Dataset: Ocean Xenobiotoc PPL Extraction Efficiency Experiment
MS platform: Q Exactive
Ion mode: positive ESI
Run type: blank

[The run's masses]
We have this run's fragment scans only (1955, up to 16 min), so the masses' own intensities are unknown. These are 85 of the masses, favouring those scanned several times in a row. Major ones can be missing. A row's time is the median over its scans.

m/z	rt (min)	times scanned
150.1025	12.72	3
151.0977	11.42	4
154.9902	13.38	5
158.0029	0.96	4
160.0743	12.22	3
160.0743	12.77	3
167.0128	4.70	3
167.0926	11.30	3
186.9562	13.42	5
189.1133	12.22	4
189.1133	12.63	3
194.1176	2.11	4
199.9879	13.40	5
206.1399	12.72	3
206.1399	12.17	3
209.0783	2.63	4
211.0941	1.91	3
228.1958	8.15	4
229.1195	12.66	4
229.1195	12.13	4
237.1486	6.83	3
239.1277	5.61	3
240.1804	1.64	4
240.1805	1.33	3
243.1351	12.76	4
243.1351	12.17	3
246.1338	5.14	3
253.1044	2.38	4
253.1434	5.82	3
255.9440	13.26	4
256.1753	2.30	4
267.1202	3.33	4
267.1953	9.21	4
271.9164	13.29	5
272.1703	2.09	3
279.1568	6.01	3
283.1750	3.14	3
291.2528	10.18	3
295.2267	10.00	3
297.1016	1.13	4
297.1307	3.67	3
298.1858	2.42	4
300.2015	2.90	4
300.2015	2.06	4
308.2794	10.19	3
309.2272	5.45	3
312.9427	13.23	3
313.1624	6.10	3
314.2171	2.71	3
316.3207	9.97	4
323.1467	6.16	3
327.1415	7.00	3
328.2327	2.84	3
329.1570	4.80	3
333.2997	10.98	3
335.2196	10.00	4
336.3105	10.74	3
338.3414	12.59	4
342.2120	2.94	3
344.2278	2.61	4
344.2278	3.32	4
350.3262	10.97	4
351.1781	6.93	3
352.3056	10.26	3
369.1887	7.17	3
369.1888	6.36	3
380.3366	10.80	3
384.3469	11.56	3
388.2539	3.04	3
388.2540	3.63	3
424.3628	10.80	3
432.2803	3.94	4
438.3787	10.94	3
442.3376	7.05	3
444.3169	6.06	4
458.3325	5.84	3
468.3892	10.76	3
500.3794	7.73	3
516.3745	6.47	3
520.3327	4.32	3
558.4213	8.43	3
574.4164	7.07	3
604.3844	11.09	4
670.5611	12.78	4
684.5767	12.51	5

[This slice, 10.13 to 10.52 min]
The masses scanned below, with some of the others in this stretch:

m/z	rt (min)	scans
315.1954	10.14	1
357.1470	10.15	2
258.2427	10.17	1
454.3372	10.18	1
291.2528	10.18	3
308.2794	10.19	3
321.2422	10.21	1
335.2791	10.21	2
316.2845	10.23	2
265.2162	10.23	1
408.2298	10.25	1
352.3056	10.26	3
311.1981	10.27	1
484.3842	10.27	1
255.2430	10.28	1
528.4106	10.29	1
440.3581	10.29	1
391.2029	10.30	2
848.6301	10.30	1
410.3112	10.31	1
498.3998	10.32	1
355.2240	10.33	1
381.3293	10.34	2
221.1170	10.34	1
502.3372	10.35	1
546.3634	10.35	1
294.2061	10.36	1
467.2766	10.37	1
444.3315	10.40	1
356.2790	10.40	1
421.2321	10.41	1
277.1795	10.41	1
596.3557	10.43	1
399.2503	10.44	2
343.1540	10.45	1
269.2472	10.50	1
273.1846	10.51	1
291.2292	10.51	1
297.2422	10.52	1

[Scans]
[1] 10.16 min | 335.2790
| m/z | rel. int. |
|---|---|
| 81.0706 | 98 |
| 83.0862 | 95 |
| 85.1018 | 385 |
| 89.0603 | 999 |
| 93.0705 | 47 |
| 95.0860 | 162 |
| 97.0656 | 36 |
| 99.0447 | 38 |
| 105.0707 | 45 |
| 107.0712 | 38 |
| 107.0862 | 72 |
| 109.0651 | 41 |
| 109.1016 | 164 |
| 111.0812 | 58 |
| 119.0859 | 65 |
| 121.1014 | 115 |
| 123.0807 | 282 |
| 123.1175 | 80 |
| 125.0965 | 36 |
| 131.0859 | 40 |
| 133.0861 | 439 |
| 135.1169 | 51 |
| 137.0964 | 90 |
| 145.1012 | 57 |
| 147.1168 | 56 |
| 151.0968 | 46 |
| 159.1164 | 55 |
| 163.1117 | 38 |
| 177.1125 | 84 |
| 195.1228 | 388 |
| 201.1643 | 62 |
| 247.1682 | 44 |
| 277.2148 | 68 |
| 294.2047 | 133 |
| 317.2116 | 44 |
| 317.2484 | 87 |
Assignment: Ion C18H39O5+, likely [M+H]+ of C18H38O5; structure open. Estimated probability 0.94.
Fragment ions: m/z 81.0706 C6H9+; m/z 83.0862 C6H11+; m/z 85.1018 C6H13+; m/z 93.0705 C7H9+; m/z 95.0860 C7H11+; m/z 105.0707 C8H9+; m/z 107.0862 C8H11+; m/z 109.0651 C7H9O+; m/z 109.1016 C8H13+; m/z 111.0812 C7H11O+; m/z 119.0859 C9H11+; m/z 121.1014 C9H13+; m/z 123.1175 C9H15+; m/z 135.1169 C10H15+; m/z 137.0964 C9H13O+; m/z 145.1012 C11H13+; m/z 147.1168 C11H15+; m/z 151.0968 C6H15O4+; m/z 159.1164 C12H15+; m/z 195.1228 C8H19O5+

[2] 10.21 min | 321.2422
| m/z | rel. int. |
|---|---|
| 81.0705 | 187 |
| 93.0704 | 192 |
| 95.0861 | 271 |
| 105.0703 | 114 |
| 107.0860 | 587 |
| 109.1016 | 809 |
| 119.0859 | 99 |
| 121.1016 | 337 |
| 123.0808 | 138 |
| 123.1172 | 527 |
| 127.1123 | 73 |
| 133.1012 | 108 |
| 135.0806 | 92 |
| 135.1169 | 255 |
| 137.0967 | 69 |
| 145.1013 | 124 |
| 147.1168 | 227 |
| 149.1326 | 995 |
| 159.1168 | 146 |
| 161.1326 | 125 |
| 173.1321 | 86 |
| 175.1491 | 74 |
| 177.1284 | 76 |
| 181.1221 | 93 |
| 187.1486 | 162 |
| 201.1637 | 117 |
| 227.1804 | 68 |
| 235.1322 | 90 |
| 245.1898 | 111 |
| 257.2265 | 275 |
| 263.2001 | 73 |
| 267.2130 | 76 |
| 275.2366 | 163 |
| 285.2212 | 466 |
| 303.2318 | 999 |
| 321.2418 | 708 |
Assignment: Composition C20H33O3+; not identified further. Estimated probability 1.00.
Fragment ions: m/z 81.0705 C6H9+; m/z 93.0704 C7H9+; m/z 95.0861 C7H11+; m/z 105.0703 C8H9+; m/z 107.0860 C8H11+; m/z 109.1016 C8H13+; m/z 119.0859 C9H11+; m/z 121.1016 C9H13+; m/z 123.1172 C9H15+; m/z 127.1123 C8H15O+; m/z 133.1012 C10H13+; m/z 135.0806 C9H11O+; m/z 135.1169 C10H15+; m/z 137.0967 C9H13O+; m/z 145.1013 C11H13+; m/z 147.1168 C11H15+; m/z 149.1326 C11H17+; m/z 159.1168 C12H15+; m/z 161.1326 C12H17+; m/z 173.1321 C13H17+; m/z 175.1491 C13H19+; m/z 177.1284 C12H17O+; m/z 181.1221 C11H17O2+; m/z 187.1486 C14H19+; m/z 201.1637 C15H21+; m/z 227.1804 C17H23+; m/z 245.1898 C17H25O+; m/z 257.2265 C19H29+; m/z 285.2212 C20H29O+; m/z 303.2318 C20H31O2+; m/z 321.2418 C20H33O3+ (precursor)

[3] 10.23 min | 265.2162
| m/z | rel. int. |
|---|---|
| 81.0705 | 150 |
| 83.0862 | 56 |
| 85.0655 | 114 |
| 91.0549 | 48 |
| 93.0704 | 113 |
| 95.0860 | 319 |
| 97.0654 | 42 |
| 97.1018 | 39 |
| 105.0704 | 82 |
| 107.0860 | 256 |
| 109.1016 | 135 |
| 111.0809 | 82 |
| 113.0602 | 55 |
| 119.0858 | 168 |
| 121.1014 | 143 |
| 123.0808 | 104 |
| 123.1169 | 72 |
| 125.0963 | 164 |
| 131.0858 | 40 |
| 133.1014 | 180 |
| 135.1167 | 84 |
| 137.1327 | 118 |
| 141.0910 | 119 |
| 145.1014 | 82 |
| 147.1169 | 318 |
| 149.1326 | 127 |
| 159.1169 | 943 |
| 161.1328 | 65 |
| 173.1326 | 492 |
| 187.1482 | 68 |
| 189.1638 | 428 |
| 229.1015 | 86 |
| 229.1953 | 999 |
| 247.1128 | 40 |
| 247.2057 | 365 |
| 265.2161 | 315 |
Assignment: Composition C17H29O2+; not identified further. Estimated probability 0.99.
Fragment ions: m/z 81.0705 C6H9+; m/z 83.0862 C6H11+; m/z 85.0655 C5H9O+; m/z 91.0549 C7H7+; m/z 93.0704 C7H9+; m/z 95.0860 C7H11+; m/z 97.0654 C6H9O+; m/z 105.0704 C8H9+; m/z 107.0860 C8H11+; m/z 109.1016 C8H13+; m/z 111.0809 C7H11O+; m/z 113.0602 C6H9O2+; m/z 119.0858 C9H11+; m/z 121.1014 C9H13+; m/z 123.1169 C9H15+; m/z 125.0963 C8H13O+; m/z 131.0858 C10H11+; m/z 133.1014 C10H13+; m/z 135.1167 C10H15+; m/z 137.1327 C10H17+; m/z 141.0910 C8H13O2+; m/z 145.1014 C11H13+; m/z 147.1169 C11H15+; m/z 149.1326 C11H17+; m/z 161.1328 C12H17+; m/z 187.1482 C14H19+; m/z 189.1638 C14H21+; m/z 229.1953 C17H25+; m/z 247.2057 C17H27O+; m/z 265.2161 C17H29O2+ (precursor)

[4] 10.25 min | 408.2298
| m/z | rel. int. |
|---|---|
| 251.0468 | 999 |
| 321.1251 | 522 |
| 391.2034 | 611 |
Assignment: Ion C22H35NO4P+, likely [M+NH4]+ of C22H31O4P; structure open. Estimated probability 0.94.
Fragment ions: m/z 251.0468 C12H12O4P+; m/z 321.1251 C17H22O4P+; m/z 391.2034 C22H32O4P+

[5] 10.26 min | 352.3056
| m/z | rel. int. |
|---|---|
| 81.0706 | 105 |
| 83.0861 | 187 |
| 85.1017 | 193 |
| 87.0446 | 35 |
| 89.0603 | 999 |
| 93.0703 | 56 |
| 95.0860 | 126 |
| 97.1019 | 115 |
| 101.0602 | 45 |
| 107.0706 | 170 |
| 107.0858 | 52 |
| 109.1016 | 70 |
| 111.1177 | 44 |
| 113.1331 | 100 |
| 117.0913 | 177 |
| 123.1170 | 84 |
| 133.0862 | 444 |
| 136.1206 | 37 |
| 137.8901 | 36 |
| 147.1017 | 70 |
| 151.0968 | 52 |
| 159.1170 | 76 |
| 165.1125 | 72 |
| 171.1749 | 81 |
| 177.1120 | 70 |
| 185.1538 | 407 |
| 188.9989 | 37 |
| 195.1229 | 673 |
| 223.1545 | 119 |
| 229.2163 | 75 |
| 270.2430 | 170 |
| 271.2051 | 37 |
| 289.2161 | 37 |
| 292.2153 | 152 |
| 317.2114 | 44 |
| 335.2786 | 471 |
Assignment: Appears at about the same time as scan 1, and the two masses fit one molecule, C18H38O5, as [M+H]+ there and [M+NH4]+ here. The ion is then C18H42NO5+.
Fragment ions: m/z 81.0706 C6H9+; m/z 83.0861 C6H11+; m/z 85.1017 C6H13+; m/z 93.0703 C7H9+; m/z 95.0860 C7H11+; m/z 97.1019 C7H13+; m/z 101.0602 C5H9O2+; m/z 107.0706 C4H11O3+; m/z 107.0858 C8H11+; m/z 109.1016 C8H13+; m/z 111.1177 C8H15+; m/z 113.1331 C8H17+; m/z 117.0913 C6H13O2+; m/z 123.1170 C9H15+; m/z 147.1017 C7H15O3+; m/z 151.0968 C6H15O4+; m/z 159.1170 C12H15+; m/z 165.1125 C7H17O4+; m/z 171.1749 C11H23O+; m/z 185.1538 C11H21O2+; m/z 195.1229 C8H19O5+; m/z 223.1545 C10H23O5+; m/z 270.2430 C16H32NO2+
Chance of each structure for C18H38O5 [M+NH4]+: 2-[2-[2-(2-decoxyethoxy)ethoxy]ethoxy]ethanol, CCCCCCCCCCOCCOCCOCCOCCO 0.37; 2-[2-[2-[2-(8-methylnonoxy)ethoxy]ethoxy]ethoxy]ethanol, CC(C)CCCCCCCOCCOCCOCCOCCO 0.05; other 0.58

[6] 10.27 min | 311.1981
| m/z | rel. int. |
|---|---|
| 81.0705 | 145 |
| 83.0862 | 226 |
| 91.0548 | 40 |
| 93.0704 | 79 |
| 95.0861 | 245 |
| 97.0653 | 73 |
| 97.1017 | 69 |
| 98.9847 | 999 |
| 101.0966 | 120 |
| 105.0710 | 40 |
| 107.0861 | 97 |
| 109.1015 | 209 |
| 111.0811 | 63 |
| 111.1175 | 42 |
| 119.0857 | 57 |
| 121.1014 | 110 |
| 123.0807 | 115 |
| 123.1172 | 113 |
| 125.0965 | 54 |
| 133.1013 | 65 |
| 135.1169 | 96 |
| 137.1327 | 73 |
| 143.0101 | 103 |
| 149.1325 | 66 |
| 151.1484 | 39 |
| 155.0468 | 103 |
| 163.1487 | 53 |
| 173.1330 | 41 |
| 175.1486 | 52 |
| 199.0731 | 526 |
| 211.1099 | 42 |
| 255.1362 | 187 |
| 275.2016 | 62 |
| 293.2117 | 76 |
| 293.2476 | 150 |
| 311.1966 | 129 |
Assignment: Ion C14H32O5P+, likely [M+H]+ of C14H31O5P; structure open. Estimated probability 0.93. Class: Organic phosphoric acids and derivatives.
Fragment ions: m/z 81.0705 C6H9+; m/z 83.0862 C6H11+; m/z 93.0704 C7H9+; m/z 95.0861 C7H11+; m/z 97.0653 C6H9O+; m/z 97.1017 C7H13+; m/z 98.9847 H4O4P+; m/z 101.0966 C6H13O+; m/z 107.0861 C8H11+; m/z 109.1015 C8H13+; m/z 111.0811 C7H11O+; m/z 111.1175 C8H15+; m/z 119.0857 C9H11+; m/z 121.1014 C9H13+; m/z 123.1172 C9H15+; m/z 125.0965 C8H13O+; m/z 133.1013 C10H13+; m/z 135.1169 C10H15+; m/z 137.1327 C10H17+; m/z 143.0101 C2H8O5P+; m/z 149.1325 C11H17+; m/z 155.0468 C4H12O4P+; m/z 163.1487 C12H19+; m/z 173.1330 C13H17+; m/z 175.1486 C13H19+; m/z 199.0731 C6H16O5P+; m/z 211.1099 C8H20O4P+; m/z 255.1362 C10H24O5P+; m/z 311.1966 C14H32O5P+ (precursor)
Chance of each structure for C14H31O5P [M+H]+: CCCCOCCOP(=O)(OCCCC)OCCCC (in silico) 0.21; other 0.79

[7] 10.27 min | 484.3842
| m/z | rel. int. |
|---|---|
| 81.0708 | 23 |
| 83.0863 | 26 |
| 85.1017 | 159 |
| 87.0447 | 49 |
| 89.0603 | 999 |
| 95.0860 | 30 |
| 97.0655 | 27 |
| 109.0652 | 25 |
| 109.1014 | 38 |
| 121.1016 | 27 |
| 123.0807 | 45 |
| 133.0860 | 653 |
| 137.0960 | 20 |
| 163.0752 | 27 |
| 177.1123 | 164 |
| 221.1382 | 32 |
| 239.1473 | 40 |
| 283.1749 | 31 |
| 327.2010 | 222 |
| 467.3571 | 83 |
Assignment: Ion C24H54NO8+, likely [M+NH4]+ of C24H50O8; structure open. Estimated probability 0.99.
Fragment ions: m/z 85.1017 C6H13+; m/z 87.0447 C4H7O2+; m/z 89.0603 C4H9O2+; m/z 133.0860 C6H13O3+; m/z 177.1123 C8H17O4+; m/z 327.2010 C14H31O8+
Chance of each structure for C24H50O8 [M+NH4]+: CCCCCCCCCCOCCOCCOCCOCCOCCOCCOCCO 0.50; other 0.50

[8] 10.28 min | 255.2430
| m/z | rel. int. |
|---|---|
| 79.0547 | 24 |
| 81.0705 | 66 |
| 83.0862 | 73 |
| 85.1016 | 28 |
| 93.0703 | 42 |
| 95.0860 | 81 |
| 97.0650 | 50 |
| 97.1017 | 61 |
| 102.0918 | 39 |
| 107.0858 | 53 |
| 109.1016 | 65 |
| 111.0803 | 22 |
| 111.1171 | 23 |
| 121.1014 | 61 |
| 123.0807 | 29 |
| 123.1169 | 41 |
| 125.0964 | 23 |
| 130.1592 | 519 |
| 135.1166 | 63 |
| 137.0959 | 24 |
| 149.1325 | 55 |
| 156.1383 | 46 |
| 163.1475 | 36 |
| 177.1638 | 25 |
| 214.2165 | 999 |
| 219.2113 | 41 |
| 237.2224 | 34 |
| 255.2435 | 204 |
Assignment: Composition C15H31N2O+; not identified further. Estimated probability 0.95.
Fragment ions: m/z 81.0705 C6H9+; m/z 83.0862 C6H11+; m/z 93.0703 C7H9+; m/z 95.0860 C7H11+; m/z 97.0650 C6H9O+; m/z 97.1017 C7H13+; m/z 107.0858 C8H11+; m/z 109.1016 C8H13+; m/z 121.1014 C9H13+; m/z 123.1169 C9H15+; m/z 130.1592 C8H20N+; m/z 135.1166 C10H15+; m/z 156.1383 C9H18NO+; m/z 214.2165 C13H28NO+; m/z 255.2435 C15H31N2O+ (precursor)

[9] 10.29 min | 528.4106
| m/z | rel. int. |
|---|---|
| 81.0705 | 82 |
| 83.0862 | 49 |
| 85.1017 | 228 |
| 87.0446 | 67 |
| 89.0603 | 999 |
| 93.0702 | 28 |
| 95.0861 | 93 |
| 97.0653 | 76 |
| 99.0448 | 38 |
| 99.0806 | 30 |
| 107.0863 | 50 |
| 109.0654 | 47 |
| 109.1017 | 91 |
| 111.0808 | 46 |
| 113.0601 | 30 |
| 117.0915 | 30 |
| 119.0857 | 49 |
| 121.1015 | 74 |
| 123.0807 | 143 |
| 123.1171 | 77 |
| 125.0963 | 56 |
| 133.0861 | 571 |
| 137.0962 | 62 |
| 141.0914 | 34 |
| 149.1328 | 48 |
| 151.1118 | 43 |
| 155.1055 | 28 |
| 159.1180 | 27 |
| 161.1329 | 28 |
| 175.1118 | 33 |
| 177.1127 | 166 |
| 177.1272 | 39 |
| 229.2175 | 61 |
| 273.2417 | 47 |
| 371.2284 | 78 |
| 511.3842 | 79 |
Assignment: Ion C26H58NO9+, likely [M+NH4]+ of C26H54O9; structure open. Estimated probability 0.97. Class: Organooxygen compounds.
Fragment ions: m/z 81.0705 C6H9+; m/z 83.0862 C6H11+; m/z 85.1017 C6H13+; m/z 87.0446 C4H7O2+; m/z 89.0603 C4H9O2+; m/z 95.0861 C7H11+; m/z 97.0653 C6H9O+; m/z 107.0863 C8H11+; m/z 109.0654 C7H9O+; m/z 109.1017 C8H13+; m/z 111.0808 C7H11O+; m/z 119.0857 C9H11+; m/z 121.1015 C9H13+; m/z 123.1171 C9H15+; m/z 125.0963 C8H13O+; m/z 133.0861 C6H13O3+; m/z 137.0962 C9H13O+; m/z 149.1328 C11H17+; m/z 151.1118 C10H15O+; m/z 177.1127 C8H17O4+; m/z 229.2175 C14H29O2+; m/z 371.2284 C16H35O9+; m/z 511.3842 C26H55O9+
Chance of each structure for C26H54O9 [M+NH4]+: CCCCCCCCCCOCCOCCOCCOCCOCCOCCOCCOCCO 0.46; CC(C)CCCCCCCOCCOCCOCCOCCOCCOCCOCCOCCO 0.05; other 0.49

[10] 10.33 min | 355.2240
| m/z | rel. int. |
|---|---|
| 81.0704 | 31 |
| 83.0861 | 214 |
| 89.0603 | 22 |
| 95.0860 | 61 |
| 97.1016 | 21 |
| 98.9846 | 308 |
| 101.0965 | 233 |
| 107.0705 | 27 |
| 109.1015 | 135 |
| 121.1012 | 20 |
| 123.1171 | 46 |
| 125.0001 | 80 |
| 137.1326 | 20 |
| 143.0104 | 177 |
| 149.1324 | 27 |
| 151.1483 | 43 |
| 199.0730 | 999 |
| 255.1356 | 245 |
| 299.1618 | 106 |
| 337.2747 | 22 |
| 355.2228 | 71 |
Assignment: Ion C16H36O6P+, likely [M+H]+ of C16H35O6P; structure open. Estimated probability 0.98. Class: Organic phosphoric acids and derivatives.
Fragment ions: m/z 83.0861 C6H11+; m/z 95.0860 C7H11+; m/z 98.9846 H4O4P+; m/z 101.0965 C6H13O+; m/z 109.1015 C8H13+; m/z 123.1171 C9H15+; m/z 125.0001 C2H6O4P+; m/z 143.0104 C2H8O5P+; m/z 151.1483 C11H19+; m/z 199.0730 C6H16O5P+; m/z 255.1356 C10H24O5P+; m/z 299.1618 C12H28O6P+; m/z 355.2228 C16H36O6P+ (precursor)
Chance of each structure for C16H35O6P [M+H]+: CCCCOCCOP(=O)(OCCCC)OCCOCCCC (in silico) 0.22; other 0.78

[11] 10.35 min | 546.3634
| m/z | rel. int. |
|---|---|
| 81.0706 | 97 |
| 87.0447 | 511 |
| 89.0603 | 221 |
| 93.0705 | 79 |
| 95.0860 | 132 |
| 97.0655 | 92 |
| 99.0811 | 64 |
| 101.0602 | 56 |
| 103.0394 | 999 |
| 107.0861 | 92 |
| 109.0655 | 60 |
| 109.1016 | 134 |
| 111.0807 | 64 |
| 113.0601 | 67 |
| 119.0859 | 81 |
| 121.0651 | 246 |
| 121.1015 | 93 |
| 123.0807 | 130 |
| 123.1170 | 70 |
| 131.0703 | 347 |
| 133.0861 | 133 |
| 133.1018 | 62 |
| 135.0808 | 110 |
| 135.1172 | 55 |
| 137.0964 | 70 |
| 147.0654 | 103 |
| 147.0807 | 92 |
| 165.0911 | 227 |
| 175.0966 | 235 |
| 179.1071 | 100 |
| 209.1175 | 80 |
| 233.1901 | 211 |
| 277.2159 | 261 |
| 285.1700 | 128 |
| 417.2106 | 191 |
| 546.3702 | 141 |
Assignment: Ion C28H52NO9+, likely [M+NH4]+ of C28H48O9; structure open. Estimated probability 0.96.
Fragment ions: m/z 81.0706 C6H9+; m/z 87.0447 C4H7O2+; m/z 89.0603 C4H9O2+; m/z 93.0705 C7H9+; m/z 95.0860 C7H11+; m/z 97.0655 C6H9O+; m/z 99.0811 C6H11O+; m/z 101.0602 C5H9O2+; m/z 103.0394 C4H7O3+; m/z 107.0861 C8H11+; m/z 109.0655 C7H9O+; m/z 109.1016 C8H13+; m/z 111.0807 C7H11O+; m/z 113.0601 C6H9O2+; m/z 119.0859 C9H11+; m/z 121.0651 C8H9O+; m/z 121.1015 C9H13+; m/z 123.1170 C9H15+; m/z 131.0703 C6H11O3+; m/z 133.0861 C6H13O3+; m/z 133.1018 C10H13+; m/z 135.0808 C9H11O+; m/z 135.1172 C10H15+; m/z 137.0964 C9H13O+; m/z 147.0654 C6H11O4+; m/z 147.0807 C10H11O+; m/z 165.0911 C10H13O2+; m/z 175.0966 C8H15O4+; m/z 179.1071 C11H15O2+; m/z 209.1175 C12H17O3+; m/z 233.1901 C16H25O+; m/z 277.2159 C18H29O2+; m/z 285.1700 C15H25O5+; m/z 546.3702 C28H52NO9+ (precursor)
Chance of each structure for C28H48O9 [M+NH4]+: CC(C)(C)CC(C)(C)c1ccc(OCCOCCOCCOCCOCCOCCOCC(=O)O)cc1 (in silico) 0.22; CCCCCCCCc1ccc(OCCOCCOCCOCCOCCOCCOCC(=O)O)cc1 0.06; other 0.72

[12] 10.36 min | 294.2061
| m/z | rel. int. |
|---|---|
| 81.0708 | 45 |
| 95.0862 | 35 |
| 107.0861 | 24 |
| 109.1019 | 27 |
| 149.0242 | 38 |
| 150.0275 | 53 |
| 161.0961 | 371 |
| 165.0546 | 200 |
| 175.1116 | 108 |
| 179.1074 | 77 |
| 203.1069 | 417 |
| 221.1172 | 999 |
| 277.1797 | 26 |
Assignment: Composition C17H28NO3+; not identified further. Estimated probability 1.00.
Fragment ions: m/z 81.0708 C6H9+; m/z 161.0961 C11H13O+; m/z 165.0546 C9H9O3+; m/z 175.1116 C12H15O+; m/z 179.1074 C11H15O2+; m/z 221.1172 C13H17O3+

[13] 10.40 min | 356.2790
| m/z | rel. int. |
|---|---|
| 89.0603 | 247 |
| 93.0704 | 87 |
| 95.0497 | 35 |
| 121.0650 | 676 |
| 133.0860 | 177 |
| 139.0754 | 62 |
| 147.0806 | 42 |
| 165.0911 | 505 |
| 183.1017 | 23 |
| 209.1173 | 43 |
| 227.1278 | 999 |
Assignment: Composition C20H38NO4+; not identified further. Estimated probability 1.00.
Fragment ions: m/z 93.0704 C7H9+; m/z 121.0650 C8H9O+; m/z 139.0754 C8H11O2+; m/z 147.0806 C10H11O+; m/z 165.0911 C10H13O2+; m/z 227.1278 C12H19O4+

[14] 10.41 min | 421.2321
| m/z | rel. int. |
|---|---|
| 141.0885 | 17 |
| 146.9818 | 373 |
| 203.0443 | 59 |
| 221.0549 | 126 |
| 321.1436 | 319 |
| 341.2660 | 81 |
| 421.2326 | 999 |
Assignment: Ion C18H39NaO7P+, likely [M+Na]+ of C18H39O7P; structure open. Estimated probability 1.00.
Fragment ions: m/z 141.0885 C6H14NaO2+; m/z 146.9818 C2H5NaO4P+; m/z 203.0443 C6H13NaO4P+; m/z 221.0549 C6H15NaO5P+; m/z 321.1436 C12H27NaO6P+; m/z 341.2660 C18H38NaO4+; m/z 421.2326 C18H39NaO7P+ (precursor)
Chance of each structure for C18H39O7P [M+Na]+: Tri(butoxyethyl)phosphate, CCCCOCCOP(=O)(OCCOCCCC)OCCOCCCC 0.17; other 0.83

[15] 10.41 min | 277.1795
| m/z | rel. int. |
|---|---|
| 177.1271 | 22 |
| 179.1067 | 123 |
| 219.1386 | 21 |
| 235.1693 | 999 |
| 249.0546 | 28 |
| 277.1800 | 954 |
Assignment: Composition C17H25O3+; not identified further. Estimated probability 0.99.
Fragment ions: m/z 179.1067 C11H15O2+; m/z 235.1693 C15H23O2+; m/z 277.1800 C17H25O3+ (precursor)

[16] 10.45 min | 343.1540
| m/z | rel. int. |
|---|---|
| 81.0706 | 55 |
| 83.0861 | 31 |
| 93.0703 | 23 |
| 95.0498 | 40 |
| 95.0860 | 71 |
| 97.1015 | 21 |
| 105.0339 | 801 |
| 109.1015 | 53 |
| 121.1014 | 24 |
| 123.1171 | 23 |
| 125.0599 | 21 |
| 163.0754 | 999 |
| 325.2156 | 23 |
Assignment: Composition C20H23O5+; not identified further. Estimated probability 1.00.
Fragment ions: m/z 81.0706 C6H9+; m/z 95.0498 C6H7O+; m/z 95.0860 C7H11+; m/z 105.0339 C7H5O+; m/z 109.1015 C8H13+; m/z 163.0754 C10H11O2+

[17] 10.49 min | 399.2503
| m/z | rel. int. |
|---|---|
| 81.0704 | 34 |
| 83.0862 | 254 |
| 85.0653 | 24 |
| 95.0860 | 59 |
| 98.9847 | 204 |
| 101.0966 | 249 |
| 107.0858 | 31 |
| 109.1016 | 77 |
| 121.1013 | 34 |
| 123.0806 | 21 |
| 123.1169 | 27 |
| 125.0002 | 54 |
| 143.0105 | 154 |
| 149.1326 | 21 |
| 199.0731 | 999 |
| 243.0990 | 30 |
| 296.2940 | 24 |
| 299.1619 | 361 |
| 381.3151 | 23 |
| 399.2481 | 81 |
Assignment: Appears at about the same time as scan 14, and the two masses fit one molecule, C18H39O7P, as [M+Na]+ there and [M+H]+ here. Tentative: Tri(butoxyethyl)phosphate (C18H39O7P, [M+H]+), CCCCOCCOP(=O)(OCCOCCCC)OCCOCCCC, or a close isomer.
Fragment ions: m/z 83.0862 C6H11+; m/z 98.9847 H4O4P+; m/z 101.0966 C6H13O+; m/z 125.0002 C2H6O4P+; m/z 143.0105 C2H8O5P+; m/z 199.0731 C6H16O5P+; m/z 243.0990 C8H20O6P+; m/z 299.1619 C12H28O6P+; m/z 399.2481 C18H40O7P+ (precursor)

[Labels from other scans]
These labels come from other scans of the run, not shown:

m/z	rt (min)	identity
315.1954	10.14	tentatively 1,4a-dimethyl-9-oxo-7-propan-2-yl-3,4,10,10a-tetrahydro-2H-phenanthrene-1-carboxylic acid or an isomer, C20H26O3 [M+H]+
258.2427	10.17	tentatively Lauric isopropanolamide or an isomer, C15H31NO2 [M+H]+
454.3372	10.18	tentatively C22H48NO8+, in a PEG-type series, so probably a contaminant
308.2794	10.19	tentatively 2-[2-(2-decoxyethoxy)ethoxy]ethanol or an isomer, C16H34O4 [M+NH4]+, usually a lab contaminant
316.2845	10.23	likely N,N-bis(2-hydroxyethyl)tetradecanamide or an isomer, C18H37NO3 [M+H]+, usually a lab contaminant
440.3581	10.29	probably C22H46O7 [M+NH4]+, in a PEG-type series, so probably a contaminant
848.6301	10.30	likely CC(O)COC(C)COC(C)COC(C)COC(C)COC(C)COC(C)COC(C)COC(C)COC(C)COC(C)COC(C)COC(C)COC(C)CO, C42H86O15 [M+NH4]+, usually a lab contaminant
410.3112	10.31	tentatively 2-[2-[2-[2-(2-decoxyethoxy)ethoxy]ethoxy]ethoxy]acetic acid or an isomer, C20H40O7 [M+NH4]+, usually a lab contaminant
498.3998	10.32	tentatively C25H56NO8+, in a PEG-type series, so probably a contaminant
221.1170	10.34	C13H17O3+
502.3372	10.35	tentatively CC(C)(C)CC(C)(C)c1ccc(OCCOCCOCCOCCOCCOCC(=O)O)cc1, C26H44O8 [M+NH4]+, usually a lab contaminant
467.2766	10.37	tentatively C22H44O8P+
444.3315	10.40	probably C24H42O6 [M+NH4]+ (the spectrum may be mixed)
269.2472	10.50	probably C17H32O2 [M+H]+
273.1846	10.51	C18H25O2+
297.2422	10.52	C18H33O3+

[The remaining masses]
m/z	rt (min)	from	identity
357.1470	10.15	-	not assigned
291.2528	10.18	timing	probably [M+H]+ of the molecule that gives 308.2794 (tentatively 2-[2-(2-decoxyethoxy)ethoxy]ethanol or an isomer), usually a lab contaminant
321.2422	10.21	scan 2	C20H33O3+
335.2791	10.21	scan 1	probably C18H38O5 [M+H]+
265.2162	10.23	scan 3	C17H29O2+
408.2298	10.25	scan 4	probably C22H31O4P [M+NH4]+
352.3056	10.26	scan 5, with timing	probably [M+NH4]+ of the molecule that gives 335.2791 (C18H38O5)
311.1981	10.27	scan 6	probably C14H31O5P [M+H]+
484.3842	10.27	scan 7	probably C24H50O8 [M+NH4]+, in a PEG-type series, so probably a contaminant
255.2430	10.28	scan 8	C15H31N2O+
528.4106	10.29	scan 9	probably C26H54O9 [M+NH4]+, in a PEG-type series, so probably a contaminant
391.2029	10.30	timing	probably [M+H]+ of the molecule that gives 408.2298 (C22H31O4P)
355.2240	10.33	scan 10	probably C16H35O6P [M+H]+
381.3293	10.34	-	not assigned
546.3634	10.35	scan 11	probably C28H48O9 [M+NH4]+
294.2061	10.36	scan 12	C17H28NO3+
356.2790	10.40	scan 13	C20H38NO4+
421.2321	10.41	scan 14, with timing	probably [M+Na]+ of the molecule that gives 399.2503 (tentatively Tri(butoxyethyl)phosphate or an isomer), usually a lab contaminant
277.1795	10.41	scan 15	C17H25O3+
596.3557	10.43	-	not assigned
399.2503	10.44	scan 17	tentatively Tri(butoxyethyl)phosphate or an isomer, C18H39O7P [M+H]+, usually a lab contaminant
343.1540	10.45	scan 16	C20H23O5+
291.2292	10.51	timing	probably [M+Na]+ of the molecule that gives 269.2472 (C17H32O2)

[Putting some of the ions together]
- At 10.19 min, 2 masses probably come from one molecule, tentatively 2-[2-(2-decoxyethoxy)ethoxy]ethanol or an isomer (C16H34O4), usually a lab contaminant: 308.2794 [M+NH4]+ and 291.2528 [M+H]+.
- At 10.21 min, 2 masses probably come from one molecule, C18H38O5: 335.2791 [M+H]+ and 352.3056 [M+NH4]+.
- At 10.25 min, 2 masses probably come from one molecule, C22H31O4P: 408.2298 [M+NH4]+ and 391.2029 [M+H]+.
- At 10.44 min, 2 masses probably come from one molecule, tentatively Tri(butoxyethyl)phosphate or an isomer (C18H39O7P), usually a lab contaminant: 399.2503 [M+H]+ and 421.2321 [M+Na]+.
- At 10.50 min, 2 masses probably come from one molecule, C17H32O2: 269.2472 [M+H]+ and 291.2292 [M+Na]+.